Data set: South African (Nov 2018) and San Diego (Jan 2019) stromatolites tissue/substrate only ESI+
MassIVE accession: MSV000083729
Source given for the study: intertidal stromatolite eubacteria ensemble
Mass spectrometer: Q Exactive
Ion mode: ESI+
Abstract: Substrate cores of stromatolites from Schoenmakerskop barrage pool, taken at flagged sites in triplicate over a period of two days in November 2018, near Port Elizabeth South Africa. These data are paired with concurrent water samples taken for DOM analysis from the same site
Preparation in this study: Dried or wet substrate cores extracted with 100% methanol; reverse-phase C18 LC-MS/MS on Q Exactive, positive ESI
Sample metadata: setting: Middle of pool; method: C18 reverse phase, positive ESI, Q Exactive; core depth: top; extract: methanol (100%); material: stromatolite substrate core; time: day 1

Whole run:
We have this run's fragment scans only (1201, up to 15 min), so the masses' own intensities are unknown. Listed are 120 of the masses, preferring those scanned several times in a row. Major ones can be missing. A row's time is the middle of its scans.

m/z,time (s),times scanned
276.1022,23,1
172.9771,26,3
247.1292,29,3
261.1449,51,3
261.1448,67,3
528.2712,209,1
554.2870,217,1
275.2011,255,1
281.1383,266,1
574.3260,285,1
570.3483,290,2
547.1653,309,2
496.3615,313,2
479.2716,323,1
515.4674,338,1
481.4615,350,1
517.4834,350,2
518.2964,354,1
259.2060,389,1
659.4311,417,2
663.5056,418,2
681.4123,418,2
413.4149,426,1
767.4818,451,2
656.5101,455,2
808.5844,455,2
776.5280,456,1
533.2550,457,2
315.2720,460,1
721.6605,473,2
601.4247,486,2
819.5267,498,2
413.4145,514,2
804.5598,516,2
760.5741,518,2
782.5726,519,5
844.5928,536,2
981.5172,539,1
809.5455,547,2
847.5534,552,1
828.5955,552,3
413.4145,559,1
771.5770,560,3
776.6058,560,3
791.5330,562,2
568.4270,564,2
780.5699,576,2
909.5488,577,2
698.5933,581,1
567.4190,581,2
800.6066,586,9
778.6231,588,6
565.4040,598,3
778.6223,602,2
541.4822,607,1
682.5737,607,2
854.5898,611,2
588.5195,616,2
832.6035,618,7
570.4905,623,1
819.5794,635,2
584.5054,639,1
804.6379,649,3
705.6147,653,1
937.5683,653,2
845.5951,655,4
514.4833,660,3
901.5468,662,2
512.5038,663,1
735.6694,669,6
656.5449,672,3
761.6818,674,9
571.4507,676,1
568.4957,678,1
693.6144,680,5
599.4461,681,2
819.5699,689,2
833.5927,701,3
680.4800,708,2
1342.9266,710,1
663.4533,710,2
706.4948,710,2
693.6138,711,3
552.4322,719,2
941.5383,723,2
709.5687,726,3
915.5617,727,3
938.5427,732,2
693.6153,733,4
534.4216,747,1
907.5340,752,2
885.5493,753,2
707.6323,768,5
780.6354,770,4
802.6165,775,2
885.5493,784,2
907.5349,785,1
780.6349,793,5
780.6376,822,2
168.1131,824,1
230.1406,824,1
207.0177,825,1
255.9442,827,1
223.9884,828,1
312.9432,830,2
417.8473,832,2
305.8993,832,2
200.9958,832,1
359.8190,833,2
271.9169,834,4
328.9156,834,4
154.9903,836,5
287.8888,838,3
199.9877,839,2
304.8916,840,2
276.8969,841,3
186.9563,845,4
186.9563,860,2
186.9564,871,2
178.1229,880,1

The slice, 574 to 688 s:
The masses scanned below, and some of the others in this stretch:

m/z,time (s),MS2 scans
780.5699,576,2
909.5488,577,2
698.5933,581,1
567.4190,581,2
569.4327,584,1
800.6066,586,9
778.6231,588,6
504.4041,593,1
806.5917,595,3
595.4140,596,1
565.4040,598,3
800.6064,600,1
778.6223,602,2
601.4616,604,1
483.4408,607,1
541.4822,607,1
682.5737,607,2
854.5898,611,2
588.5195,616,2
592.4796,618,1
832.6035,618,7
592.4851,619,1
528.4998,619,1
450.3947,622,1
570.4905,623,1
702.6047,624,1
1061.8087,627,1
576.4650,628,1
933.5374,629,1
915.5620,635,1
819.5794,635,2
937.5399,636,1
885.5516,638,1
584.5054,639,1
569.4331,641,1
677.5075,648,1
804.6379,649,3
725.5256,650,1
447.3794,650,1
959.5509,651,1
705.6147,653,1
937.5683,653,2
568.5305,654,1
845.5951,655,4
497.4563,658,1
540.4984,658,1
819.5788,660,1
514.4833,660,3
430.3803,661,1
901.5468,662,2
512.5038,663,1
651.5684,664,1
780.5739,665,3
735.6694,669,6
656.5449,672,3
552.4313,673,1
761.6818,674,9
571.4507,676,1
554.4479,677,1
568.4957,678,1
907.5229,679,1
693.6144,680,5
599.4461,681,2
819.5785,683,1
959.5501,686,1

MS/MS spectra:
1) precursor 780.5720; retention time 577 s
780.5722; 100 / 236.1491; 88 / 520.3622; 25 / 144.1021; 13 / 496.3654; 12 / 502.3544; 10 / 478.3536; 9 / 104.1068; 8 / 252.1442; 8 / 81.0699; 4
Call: [M+H]+ of C48H77NO7. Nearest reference: DGTS 18:3_20:5; the fit is partial.
Annotated peaks: 144.1021 = C7H14NO2+; 236.1491 = C10H22NO5+; 478.3536 = C28H48NO5+; 496.3654 = C28H50NO6+; 502.3544 = C30H48NO5+; 520.3622 = C30H50NO6+; 780.5722 = precursor

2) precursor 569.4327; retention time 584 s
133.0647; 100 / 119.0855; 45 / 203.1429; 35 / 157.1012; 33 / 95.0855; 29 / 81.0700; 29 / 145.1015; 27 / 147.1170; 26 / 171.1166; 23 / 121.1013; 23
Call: Ion formula probably C40H57O2+. This scan alone may not settle the call. (p = 0.74).
Annotated peaks: 81.0700 = C6H9+; 95.0855 = C7H11+; 119.0855 = C9H11+; 121.1013 = C9H13+; 133.0647 = C9H9O+; 145.1015 = C11H13+; 147.1170 = C11H15+; 157.1012 = C12H13+; 171.1166 = C13H15+; 203.1429 = C14H19O+
Structure candidates for C40H56O2 [M+H]+, most likely first: Zeaxanthin, CC(C=CC=C(C)C=CC1=C(C)CC(O)CC1(C)C)=CC=CC=C(C)C=CC=C(C)C=CC1=C(C)CC(O)CC1(C)C: 7%; CC(C=CC=C(C)C=CC=C(C)CCCC(C)(C)O)=CC=CC=C(C)C=CC=C(C)C=CC1=C(C)C(=O)CCC1(C)C: 5%; Isozeaxanthin, CC(C=CC=C(C)C=CC1=C(C)C(O)CCC1(C)C)=CC=CC=C(C)C=CC=C(C)C=CC1=C(C)C(O)CCC1(C)C: 5%; CC(C=CC=C(C)C=CC=C(C)CCC(O)C(C)C)=CC=CC=C(C)C=CC=C(C)C=CC1=C(C)C(=O)CCC1(C)C: 3%; none of these: 80%

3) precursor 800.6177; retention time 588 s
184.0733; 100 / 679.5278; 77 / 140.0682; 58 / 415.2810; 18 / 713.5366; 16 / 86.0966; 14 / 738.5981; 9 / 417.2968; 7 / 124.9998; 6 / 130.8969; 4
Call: Formula only (level 4): ion C45H87NO8P+; adduct uncertain.
Annotated peaks: 86.0966 = C5H12N+; 124.9998 = C2H6O4P+; 184.0733 = C5H15NO4P+; 415.2810 = C19H44O7P+; 679.5278 = C37H76O8P+; 713.5366 = C40H76NO7P+•

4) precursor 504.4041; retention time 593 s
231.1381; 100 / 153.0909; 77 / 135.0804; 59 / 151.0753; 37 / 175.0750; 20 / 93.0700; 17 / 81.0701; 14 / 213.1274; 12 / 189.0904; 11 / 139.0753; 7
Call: C31H54NO4+; most likely C31H50O4 as [M+NH4]+. No structure assigned. (p = 0.90).
Annotated peaks: 81.0701 = C6H9+; 93.0700 = C7H9+; 135.0804 = C9H11O+; 139.0753 = C8H11O2+; 151.0753 = C9H11O2+; 153.0909 = C9H13O2+; 175.0750 = C11H11O2+; 189.0904 = C12H13O2+; 213.1274 = C15H17O+; 231.1381 = C15H19O2+

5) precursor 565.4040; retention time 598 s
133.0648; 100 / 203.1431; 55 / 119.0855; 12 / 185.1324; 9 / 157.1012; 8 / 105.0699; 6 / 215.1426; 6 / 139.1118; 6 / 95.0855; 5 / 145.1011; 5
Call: C40H52O2, seen as [M+H]+. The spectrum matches Canthaxanthin (Euglenanone), CC(C=CC=C(C)C=CC1=C(C)C(=O)CCC1(C)C)=CC=CC=C(C)C=CC=C(C)C=CC1=C(C)C(=O)CCC1(C)C (MSI level 2).
Annotated peaks: 95.0855 = C7H11+; 105.0699 = C8H9+; 119.0855 = C9H11+; 133.0648 = C9H9O+; 139.1118 = C9H15O+ from *C1=C(C)C(=O)CCC1(C)C; 145.1011 = C11H13+; 157.1012 = C12H13+; 185.1324 = C14H17+; 203.1431 = C14H19O+ from *C=C(C)C=CC1=C(C)C(=O)CCC1(C)C; 215.1426 = C15H19O+

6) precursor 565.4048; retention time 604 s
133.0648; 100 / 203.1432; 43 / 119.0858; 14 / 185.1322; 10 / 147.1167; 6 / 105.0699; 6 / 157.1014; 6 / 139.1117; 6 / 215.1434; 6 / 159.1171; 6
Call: [M+H]+, C40H52O2, CC(C=CC=C(C)C=CC1=C(C)C(=O)CCC1(C)C)=CC=CC=C(C)C=CC=C(C)C=CC1=C(C)C(=O)CCC1(C)C, Canthaxanthin (Euglenanone) [level 2].
Annotated peaks: 105.0699 = C8H9+; 119.0858 = C9H11+; 133.0648 = C9H9O+; 139.1117 = C9H15O+ from *C1=C(C)C(=O)CCC1(C)C; 147.1167 = C11H15+; 157.1014 = C12H13+; 159.1171 = C12H15+; 185.1322 = C14H17+; 203.1432 = C14H19O+ from *C=C(C)C=CC1=C(C)C(=O)CCC1(C)C; 215.1434 = C15H19O+

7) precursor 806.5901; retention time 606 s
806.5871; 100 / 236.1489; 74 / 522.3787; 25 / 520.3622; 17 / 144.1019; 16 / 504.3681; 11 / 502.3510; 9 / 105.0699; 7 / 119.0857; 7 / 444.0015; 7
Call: DGTS 40:9, C50H79NO7, [M+H]+; DGTS or DGTA betaine lipid by its class-specific fragments.
Annotated peaks: 105.0699 = C8H9+; 119.0857 = C9H11+; 144.1019 = C7H14NO2+; 236.1489 = C10H22NO5+; 502.3510 = C30H48NO5+; 504.3681 = C30H50NO5+; 520.3622 = C30H50NO6+; 522.3787 = C30H52NO6+; 806.5871 = precursor

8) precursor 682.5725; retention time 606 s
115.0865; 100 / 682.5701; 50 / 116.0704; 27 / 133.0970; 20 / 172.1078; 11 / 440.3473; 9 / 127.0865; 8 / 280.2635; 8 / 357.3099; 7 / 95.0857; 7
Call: C39H76N3O6+; most likely C39H75N3O6 as [M+H]+. No structure assigned. (p = 0.91).
Annotated peaks: 95.0857 = C7H11+; 115.0865 = C5H11N2O+; 116.0704 = C5H10NO2+; 127.0865 = C6H11N2O+; 133.0970 = C5H13N2O2+; 172.1078 = C7H14N3O2+; 280.2635 = C18H34NO+; 357.3099 = C20H41N2O3+; 440.3473 = C24H46N3O4+; 682.5701 = precursor
Structure candidates for C39H75N3O6 [M+H]+, most likely first: CC(C)CCCCCCCCCCCC(=O)OC(CCCCCCCCCCCC(C)C)CC(=O)NCC(=O)NC(CCCN)C(=O)O (in silico): 21%; none of these: 79%

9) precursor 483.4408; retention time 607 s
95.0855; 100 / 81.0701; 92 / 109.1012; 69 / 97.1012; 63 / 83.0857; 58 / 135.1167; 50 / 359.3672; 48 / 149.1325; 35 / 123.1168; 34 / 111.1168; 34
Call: C30H59O4+; most likely C30H58O4 as [M+H]+. No structure assigned. (p = 0.87).
Annotated peaks: 81.0701 = C6H9+; 83.0857 = C6H11+; 95.0855 = C7H11+; 97.1012 = C7H13+; 109.1012 = C8H13+; 111.1168 = C8H15+; 123.1168 = C9H15+; 135.1167 = C10H15+; 149.1325 = C11H17+

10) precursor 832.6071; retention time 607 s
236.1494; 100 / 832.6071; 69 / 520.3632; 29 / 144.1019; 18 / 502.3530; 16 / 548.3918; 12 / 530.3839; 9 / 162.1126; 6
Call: DGTS or DGTA betaine lipid; DGTS 42:10; C52H81NO7; [M+H]+.
Annotated peaks: 144.1019 = C7H14NO2+; 162.1126 = C7H16NO3+; 236.1494 = C10H22NO5+; 502.3530 = C30H48NO5+; 520.3632 = C30H50NO6+; 530.3839 = C32H52NO5+; 548.3918 = C32H54NO6+; 832.6071 = precursor

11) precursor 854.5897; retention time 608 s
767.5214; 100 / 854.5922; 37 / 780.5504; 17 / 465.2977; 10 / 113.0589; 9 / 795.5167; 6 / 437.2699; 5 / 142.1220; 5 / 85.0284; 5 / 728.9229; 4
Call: Ion formula probably C52H81NNaO7+.
Annotated peaks: 85.0284 = C4H5O2+; 113.0589 = C6H9O2+; 142.1220 = C8H16NO+; 437.2699 = C28H37O4+; 780.5504 = C49H75NNaO5+ loss of C3H6O2; 795.5167 = C49H72NaO7+ loss of C3H9N; 854.5922 = precursor

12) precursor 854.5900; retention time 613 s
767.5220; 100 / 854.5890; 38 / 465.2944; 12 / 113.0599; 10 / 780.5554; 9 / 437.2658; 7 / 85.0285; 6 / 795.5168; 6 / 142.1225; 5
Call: Ion formula probably C52H81NNaO7+.
Annotated peaks: 85.0285 = C4H5O2+; 113.0599 = C6H9O2+; 142.1225 = C8H16NO+; 437.2658 = C26H38NaO4+; 795.5168 = C49H72NaO7+ loss of C3H9N; 854.5890 = precursor

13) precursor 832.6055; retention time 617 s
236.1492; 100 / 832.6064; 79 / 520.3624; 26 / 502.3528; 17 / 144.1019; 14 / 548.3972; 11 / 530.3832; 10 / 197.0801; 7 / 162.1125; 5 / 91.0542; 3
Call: DGTS 42:10, C52H81NO7, [M+H]+; DGTS or DGTA betaine lipid by its class-specific fragments.
Annotated peaks: 144.1019 = C7H14NO2+; 162.1125 = C7H16NO3+; 197.0801 = C10H13O4+; 236.1492 = C10H22NO5+; 502.3528 = C30H48NO5+; 520.3624 = C30H50NO6+; 530.3832 = C32H52NO5+; 548.3972 = C32H54NO6+; 832.6064 = precursor

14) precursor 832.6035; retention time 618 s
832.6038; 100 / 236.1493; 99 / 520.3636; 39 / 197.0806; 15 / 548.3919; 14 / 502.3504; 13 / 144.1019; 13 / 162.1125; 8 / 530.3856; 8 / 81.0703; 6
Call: C52H82NO7+; most likely C52H81NO7 as [M+H]+. No structure assigned. (p = 0.97). Likely class: Glycerolipids.
Annotated peaks: 81.0703 = C6H9+; 144.1019 = C7H14NO2+; 162.1125 = C7H16NO3+; 197.0806 = C10H13O4+; 236.1493 = C10H22NO5+; 502.3504 = C30H48NO5+; 520.3636 = C30H50NO6+; 530.3856 = C32H52NO5+; 548.3919 = C32H54NO6+; 832.6038 = precursor

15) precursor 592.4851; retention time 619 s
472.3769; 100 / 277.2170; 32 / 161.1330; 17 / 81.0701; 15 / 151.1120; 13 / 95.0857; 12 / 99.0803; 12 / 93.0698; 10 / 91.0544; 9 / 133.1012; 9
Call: Small ions: 161.1330 C12H17+, 133.1012 C10H13+, 95.0857 C7H11+, 93.0698 C7H9+, 91.0544 C7H7+, 81.0701 C6H9+. Formula: undetermined. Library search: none.

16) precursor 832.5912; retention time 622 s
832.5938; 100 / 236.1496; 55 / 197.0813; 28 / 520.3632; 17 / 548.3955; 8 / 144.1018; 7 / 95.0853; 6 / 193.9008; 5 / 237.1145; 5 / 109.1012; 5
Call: Small ions: 109.1012 C8H13+, 95.0853 C7H11+. Formula: undetermined. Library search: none.

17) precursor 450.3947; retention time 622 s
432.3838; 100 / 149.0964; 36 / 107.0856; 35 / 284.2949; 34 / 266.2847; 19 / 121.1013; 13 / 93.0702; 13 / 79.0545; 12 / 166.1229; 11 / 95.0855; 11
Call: [M+H]+ of Cer 28:3;O2, C28H51NO3. (p = 0.93).
Annotated peaks: 79.0545 = C6H7+; 93.0702 = C7H9+; 95.0855 = C7H11+; 107.0856 = C8H11+; 121.1013 = C9H13+; 149.0964 = C10H13O+; 166.1229 = C10H16NO+; 266.2847 = C18H36N+; 284.2949 = C18H38NO+; 432.3838 = C28H50NO2+ loss of H2O

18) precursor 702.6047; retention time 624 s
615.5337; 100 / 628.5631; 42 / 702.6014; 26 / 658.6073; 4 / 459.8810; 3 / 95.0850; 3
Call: Candidate ion formulas, none certain: C44H80NO5+, score 0.56. Assuming C44H80NO5+: fragment formulas: 628.5631 C41H74NO3+, 615.5337 C40H71O4+. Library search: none.

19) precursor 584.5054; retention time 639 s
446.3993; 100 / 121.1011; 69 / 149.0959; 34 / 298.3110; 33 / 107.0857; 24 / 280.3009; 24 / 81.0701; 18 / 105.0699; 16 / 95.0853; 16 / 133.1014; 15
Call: Formula C38H65NO3 ([M+H]+), rings plus double bonds: 7. No structure assigned.
Annotated peaks: 81.0701 = C6H9+; 95.0853 = C7H11+; 105.0699 = C8H9+; 107.0857 = C8H11+; 121.1011 = C9H13+; 133.1014 = C10H13+; 149.0959 = C10H13O+; 280.3009 = C19H38N+; 298.3110 = C19H40NO+; 446.3993 = C29H52NO2+

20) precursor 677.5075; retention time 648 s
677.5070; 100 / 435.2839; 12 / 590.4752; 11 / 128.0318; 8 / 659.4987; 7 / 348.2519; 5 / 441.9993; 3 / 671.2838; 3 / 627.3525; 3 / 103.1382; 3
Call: C37H70N2NaO7+; most likely C37H70N2O7 as [M+Na]+. No structure assigned. (p = 0.95).
Annotated peaks: 128.0318 = C3H7NNaO3+; 435.2839 = C22H40N2NaO5+; 659.4987 = C37H68N2NaO6+ loss of H2O; 677.5070 = precursor
Structure candidates for C37H70N2O7 [M+Na]+, most likely first: CC(C)CCCCCCCCCCCC(=O)OC(CCCCCCCCCCCC(C)C)CC(=O)NCC(=O)NC(CO)C(=O)O: 50%; NAGlySer 15:0/17:0, CCCCCCCCCCCCCCC(=O)OC(CCCCCCCC)CCCCCCCC(=O)NCC(=O)NC(CO)C(=O)O: 11%; CCCC(C)CCCCCCCCCC(CC(=O)NCC(=O)NC(CO)C(=O)O)OC(=O)CCCCCCCCCCCC(C)C: 4%; none of these: 35%

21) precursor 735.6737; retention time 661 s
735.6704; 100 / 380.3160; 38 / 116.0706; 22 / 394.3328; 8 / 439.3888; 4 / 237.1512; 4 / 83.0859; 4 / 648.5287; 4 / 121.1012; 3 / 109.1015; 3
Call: Small ions: 121.1012 C9H13+, 116.0706 C5H10NO2+, 109.1015 C8H13+, 83.0859 C6H11+. Formula: undetermined. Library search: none.

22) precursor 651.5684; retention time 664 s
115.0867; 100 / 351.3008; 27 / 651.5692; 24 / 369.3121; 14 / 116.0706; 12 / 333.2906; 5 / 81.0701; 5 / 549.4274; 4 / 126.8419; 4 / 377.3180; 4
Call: C39H75N2O5+; most likely C39H74N2O5 as [M+H]+. No structure assigned. (p = 0.95).
Annotated peaks: 81.0701 = C6H9+; 115.0867 = C5H11N2O+; 116.0706 = C5H10NO2+; 333.2906 = C21H37N2O+; 351.3008 = C21H39N2O2+; 369.3121 = C21H41N2O3+; 651.5692 = precursor
Structure candidates for C39H74N2O5 [M+H]+, most likely first: CCCCCCCCC=CCCCCCCCC(=O)OC(CCCCCCCCCCCCC)CC(=O)NC(CCCN)C(=O)O (in silico): 9%; CCCCCCCCC=CCCCCCCCC(=O)OC(CCCCCCCC)CCCCCCC(=O)NC(CCCN)C(=O)O: 7%; none of these: 84%

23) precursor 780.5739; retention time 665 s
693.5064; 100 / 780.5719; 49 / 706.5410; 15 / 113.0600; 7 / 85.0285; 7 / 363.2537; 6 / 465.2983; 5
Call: Small ions: 113.0600 C6H9O2+, 85.0285 C4H5O2+. Formula: undetermined. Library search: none.

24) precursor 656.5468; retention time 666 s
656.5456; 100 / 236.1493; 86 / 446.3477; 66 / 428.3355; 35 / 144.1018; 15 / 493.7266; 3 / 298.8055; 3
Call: DGTS or DGTA betaine lipid; DGTS 28:0; C38H73NO7; [M+H]+.
Annotated peaks: 144.1018 = C7H14NO2+; 236.1493 = C10H22NO5+; 428.3355 = C24H46NO5+; 446.3477 = C24H48NO6+; 656.5456 = precursor

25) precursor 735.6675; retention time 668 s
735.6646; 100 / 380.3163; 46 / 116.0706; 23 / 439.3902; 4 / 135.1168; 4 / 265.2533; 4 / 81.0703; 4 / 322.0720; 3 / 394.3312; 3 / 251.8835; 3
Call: Small ions: 135.1168 C10H15+, 116.0706 C5H10NO2+, 81.0703 C6H9+. Formula: undetermined. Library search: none.

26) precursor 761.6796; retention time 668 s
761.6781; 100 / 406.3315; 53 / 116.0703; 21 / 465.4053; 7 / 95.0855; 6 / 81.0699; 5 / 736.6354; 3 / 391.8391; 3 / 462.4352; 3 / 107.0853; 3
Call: Small ions: 116.0703 C5H10NO2+, 107.0853 C8H11+, 95.0855 C7H11+, 81.0699 C6H9+. Formula: undetermined. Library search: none.

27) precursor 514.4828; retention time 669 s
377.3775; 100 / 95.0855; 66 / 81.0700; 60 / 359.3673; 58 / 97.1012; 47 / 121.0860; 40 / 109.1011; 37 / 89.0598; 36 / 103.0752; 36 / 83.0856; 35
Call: Ion formula probably C31H64NO4+. (p = 0.81).
Annotated peaks: 81.0700 = C6H9+; 83.0856 = C6H11+; 95.0855 = C7H11+; 97.1012 = C7H13+; 103.0752 = C5H11O2+; 109.1011 = C8H13+; 121.0860 = C5H13O3+

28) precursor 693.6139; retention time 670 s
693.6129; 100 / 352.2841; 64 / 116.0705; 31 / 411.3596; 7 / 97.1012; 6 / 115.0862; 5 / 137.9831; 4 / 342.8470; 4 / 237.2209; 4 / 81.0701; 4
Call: Small ions: 116.0705 C5H10NO2+, 115.0862 C5H11N2O+, 97.1012 C7H13+, 81.0701 C6H9+. Candidate ion formulas, none certain: C42H81N2O5+, score 0.46. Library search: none.

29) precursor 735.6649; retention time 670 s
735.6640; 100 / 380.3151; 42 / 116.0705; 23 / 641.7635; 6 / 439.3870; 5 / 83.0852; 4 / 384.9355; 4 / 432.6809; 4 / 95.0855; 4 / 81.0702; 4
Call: Small ions: 116.0705 C5H10NO2+, 95.0855 C7H11+, 83.0852 C6H11+, 81.0702 C6H9+. Formula: undetermined. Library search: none.

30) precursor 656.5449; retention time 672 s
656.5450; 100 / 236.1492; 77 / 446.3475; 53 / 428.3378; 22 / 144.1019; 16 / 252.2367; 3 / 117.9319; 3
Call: [M+H]+ of DGTS 28:0, C38H73NO7 (rule-based lipid annotation).
Annotated peaks: 144.1019 = C7H14NO2+; 236.1492 = C10H22NO5+; 428.3378 = C24H46NO5+; 446.3475 = C24H48NO6+; 656.5450 = precursor

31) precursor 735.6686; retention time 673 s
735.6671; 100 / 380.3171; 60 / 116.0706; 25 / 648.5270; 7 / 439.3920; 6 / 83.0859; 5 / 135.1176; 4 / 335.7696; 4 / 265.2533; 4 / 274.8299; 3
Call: Small ions: 135.1176 C10H15+, 116.0706 C5H10NO2+, 83.0859 C6H11+. Formula: undetermined. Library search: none.

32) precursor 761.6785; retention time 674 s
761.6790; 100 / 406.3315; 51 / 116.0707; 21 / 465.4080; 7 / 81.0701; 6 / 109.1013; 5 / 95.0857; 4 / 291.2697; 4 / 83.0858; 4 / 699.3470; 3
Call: Small ions: 116.0707 C5H10NO2+, 109.1013 C8H13+, 95.0857 C7H11+, 83.0858 C6H11+, 81.0701 C6H9+. Formula: undetermined. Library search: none.

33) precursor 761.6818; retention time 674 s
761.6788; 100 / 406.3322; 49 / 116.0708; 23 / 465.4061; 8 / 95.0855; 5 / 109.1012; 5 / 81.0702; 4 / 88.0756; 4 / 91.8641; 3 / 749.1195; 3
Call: Small ions: 116.0708 C5H10NO2+, 109.1012 C8H13+, 95.0855 C7H11+, 88.0756 C4H10NO+, 81.0702 C6H9+. Formula: undetermined. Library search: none.

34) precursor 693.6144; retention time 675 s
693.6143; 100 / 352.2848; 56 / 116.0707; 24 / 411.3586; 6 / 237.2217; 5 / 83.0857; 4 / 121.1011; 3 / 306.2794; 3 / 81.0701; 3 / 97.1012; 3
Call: Small ions: 121.1011 C9H13+, 116.0707 C5H10NO2+, 83.0857 C6H11+, 81.0701 C6H9+. Candidate ion formulas, none certain: C42H81N2O5+, score 0.29. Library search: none.

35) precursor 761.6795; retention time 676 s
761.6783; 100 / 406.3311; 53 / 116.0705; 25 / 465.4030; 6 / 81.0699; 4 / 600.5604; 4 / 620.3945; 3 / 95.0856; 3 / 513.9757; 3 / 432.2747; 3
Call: Small ions: 116.0705 C5H10NO2+, 95.0856 C7H11+, 81.0699 C6H9+. Formula: undetermined. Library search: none.

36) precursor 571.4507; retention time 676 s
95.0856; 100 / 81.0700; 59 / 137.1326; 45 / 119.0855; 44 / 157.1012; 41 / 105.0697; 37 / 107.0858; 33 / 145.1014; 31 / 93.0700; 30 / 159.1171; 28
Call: C40H59O2+; most likely C40H58O2 as [M+H]+. No structure assigned. (p = 0.81).
Annotated peaks: 81.0700 = C6H9+; 93.0700 = C7H9+; 95.0856 = C7H11+; 105.0697 = C8H9+; 107.0858 = C8H11+; 119.0855 = C9H11+; 137.1326 = C10H17+; 145.1014 = C11H13+; 157.1012 = C12H13+; 159.1171 = C12H15+

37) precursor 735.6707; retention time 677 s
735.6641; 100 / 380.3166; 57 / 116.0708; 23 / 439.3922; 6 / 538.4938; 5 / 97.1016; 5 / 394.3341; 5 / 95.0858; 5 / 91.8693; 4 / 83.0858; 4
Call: Small ions: 116.0708 C5H10NO2+, 97.1016 C7H13+, 95.0858 C7H11+, 83.0858 C6H11+. Formula: undetermined. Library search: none.

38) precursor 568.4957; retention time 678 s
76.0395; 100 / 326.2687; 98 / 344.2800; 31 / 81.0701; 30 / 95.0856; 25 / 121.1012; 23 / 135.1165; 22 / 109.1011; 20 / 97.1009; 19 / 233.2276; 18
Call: C34H66NO5+; most likely C34H65NO5 as [M+H]+. No structure assigned. (p = 1.00). Likely class: Carboxylic acids and derivatives.
Annotated peaks: 76.0395 = C2H6NO2+; 81.0701 = C6H9+; 95.0856 = C7H11+; 97.1009 = C7H13+; 109.1011 = C8H13+; 121.1012 = C9H13+; 135.1165 = C10H15+; 233.2276 = C17H29+; 326.2687 = C19H36NO3+; 344.2800 = C19H38NO4+
Structure candidates for C34H65NO5 [M+H]+, most likely first: CC(C)CCCCCCCCCCCC(=O)OC(CCCCCCCCCCCC(C)C)CC(=O)NCC(=O)O: 48%; none of these: 52%

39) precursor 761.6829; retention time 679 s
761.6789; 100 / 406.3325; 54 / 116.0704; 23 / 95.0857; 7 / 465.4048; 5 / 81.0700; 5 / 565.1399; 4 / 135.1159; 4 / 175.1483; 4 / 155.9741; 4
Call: Small ions: 116.0704 C5H10NO2+, 95.0857 C7H11+, 81.0700 C6H9+. Formula: undetermined. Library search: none.

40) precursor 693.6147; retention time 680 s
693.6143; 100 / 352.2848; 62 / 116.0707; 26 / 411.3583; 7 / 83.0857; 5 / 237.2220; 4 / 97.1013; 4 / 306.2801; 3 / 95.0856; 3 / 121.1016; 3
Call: Ion formula probably C42H81N2O5+. The call may need more than this one scan. (p = 0.57).
Annotated peaks: 83.0857 = C6H11+; 95.0856 = C7H11+; 97.1013 = C7H13+; 116.0707 = C5H10NO2+; 121.1016 = C9H13+; 237.2220 = C16H29O+; 306.2801 = C20H36NO+; 352.2848 = C21H38NO3+; 411.3583 = C24H47N2O3+; 693.6143 = precursor

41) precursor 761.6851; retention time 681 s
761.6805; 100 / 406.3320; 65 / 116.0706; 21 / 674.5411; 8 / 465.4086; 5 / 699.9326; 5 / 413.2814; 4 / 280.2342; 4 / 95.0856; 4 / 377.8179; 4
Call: Small ions: 116.0706 C5H10NO2+, 95.0856 C7H11+. Formula: undetermined. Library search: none.

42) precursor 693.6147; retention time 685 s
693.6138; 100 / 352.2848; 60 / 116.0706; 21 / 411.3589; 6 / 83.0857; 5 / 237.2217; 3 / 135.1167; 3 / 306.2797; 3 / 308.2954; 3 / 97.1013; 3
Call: Small ions: 116.0706 C5H10NO2+, 83.0857 C6H11+. Candidate ion formulas, none certain: C42H81N2O5+, score 0.31. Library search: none.

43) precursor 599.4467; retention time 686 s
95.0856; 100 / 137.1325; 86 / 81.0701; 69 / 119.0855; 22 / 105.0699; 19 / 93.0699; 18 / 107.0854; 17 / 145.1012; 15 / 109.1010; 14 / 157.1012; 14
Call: Small ions: 157.1012 C12H13+, 145.1012 C11H13+, 137.1325 C10H17+, 119.0855 C9H11+, 109.1010 C8H13+, 107.0854 C8H11+, 105.0699 C8H9+, 95.0856 C7H11+, 93.0699 C7H9+, 81.0701 C6H9+. Candidate ion formulas, none certain: C41H59O3+, score 0.47. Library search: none.

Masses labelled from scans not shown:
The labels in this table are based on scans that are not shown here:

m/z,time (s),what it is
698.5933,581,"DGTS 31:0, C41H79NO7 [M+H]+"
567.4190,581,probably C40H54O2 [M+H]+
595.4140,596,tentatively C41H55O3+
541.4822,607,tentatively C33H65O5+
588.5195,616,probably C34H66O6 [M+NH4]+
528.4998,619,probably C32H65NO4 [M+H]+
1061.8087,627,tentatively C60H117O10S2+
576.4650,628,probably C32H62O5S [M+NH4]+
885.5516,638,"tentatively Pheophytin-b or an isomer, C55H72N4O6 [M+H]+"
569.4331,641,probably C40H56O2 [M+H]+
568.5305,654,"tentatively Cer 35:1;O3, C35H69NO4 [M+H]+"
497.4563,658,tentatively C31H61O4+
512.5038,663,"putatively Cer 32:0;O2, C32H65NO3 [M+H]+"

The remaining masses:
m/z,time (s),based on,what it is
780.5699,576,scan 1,"tentatively DGTS 18:3_20:5 or an isomer, C48H77NO7 [M+H]+"
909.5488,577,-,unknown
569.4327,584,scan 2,tentatively C40H57O2+
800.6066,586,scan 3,C45H87NO8P+
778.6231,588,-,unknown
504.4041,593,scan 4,probably C31H50O4 [M+NH4]+
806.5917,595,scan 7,"DGTS 40:9, C50H79NO7 [M+H]+"
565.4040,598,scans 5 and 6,"putatively Canthaxanthin (Euglenanone), C40H52O2 [M+H]+"
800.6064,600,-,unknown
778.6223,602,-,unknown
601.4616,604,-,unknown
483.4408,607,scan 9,probably C30H58O4 [M+H]+
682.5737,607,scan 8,probably C39H75N3O6 [M+H]+
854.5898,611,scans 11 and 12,tentatively C52H81NNaO7+
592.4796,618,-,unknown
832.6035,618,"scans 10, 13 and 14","DGTS 42:10, C52H81NO7 [M+H]+"
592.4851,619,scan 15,unknown
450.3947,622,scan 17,"Cer 28:3;O2, C28H51NO3 [M+H]+"
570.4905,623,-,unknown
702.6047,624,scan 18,unknown
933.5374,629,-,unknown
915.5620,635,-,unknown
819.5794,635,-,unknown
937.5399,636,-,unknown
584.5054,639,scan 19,probably C38H65NO3 [M+H]+
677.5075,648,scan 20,probably C37H70N2O7 [M+Na]+
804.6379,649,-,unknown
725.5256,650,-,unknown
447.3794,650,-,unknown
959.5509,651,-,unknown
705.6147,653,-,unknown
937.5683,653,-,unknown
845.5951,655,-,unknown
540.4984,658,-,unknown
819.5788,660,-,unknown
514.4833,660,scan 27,tentatively C31H64NO4+
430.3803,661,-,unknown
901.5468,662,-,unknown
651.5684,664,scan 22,probably C39H74N2O5 [M+H]+
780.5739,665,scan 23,unknown
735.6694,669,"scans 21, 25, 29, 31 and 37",unknown
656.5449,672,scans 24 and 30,"DGTS 28:0, C38H73NO7 [M+H]+"
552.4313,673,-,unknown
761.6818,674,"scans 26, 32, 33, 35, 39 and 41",unknown
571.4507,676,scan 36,probably C40H58O2 [M+H]+
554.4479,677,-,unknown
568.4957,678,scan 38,probably C34H65NO5 [M+H]+
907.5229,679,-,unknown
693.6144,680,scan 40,tentatively C42H81N2O5+
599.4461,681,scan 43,unknown
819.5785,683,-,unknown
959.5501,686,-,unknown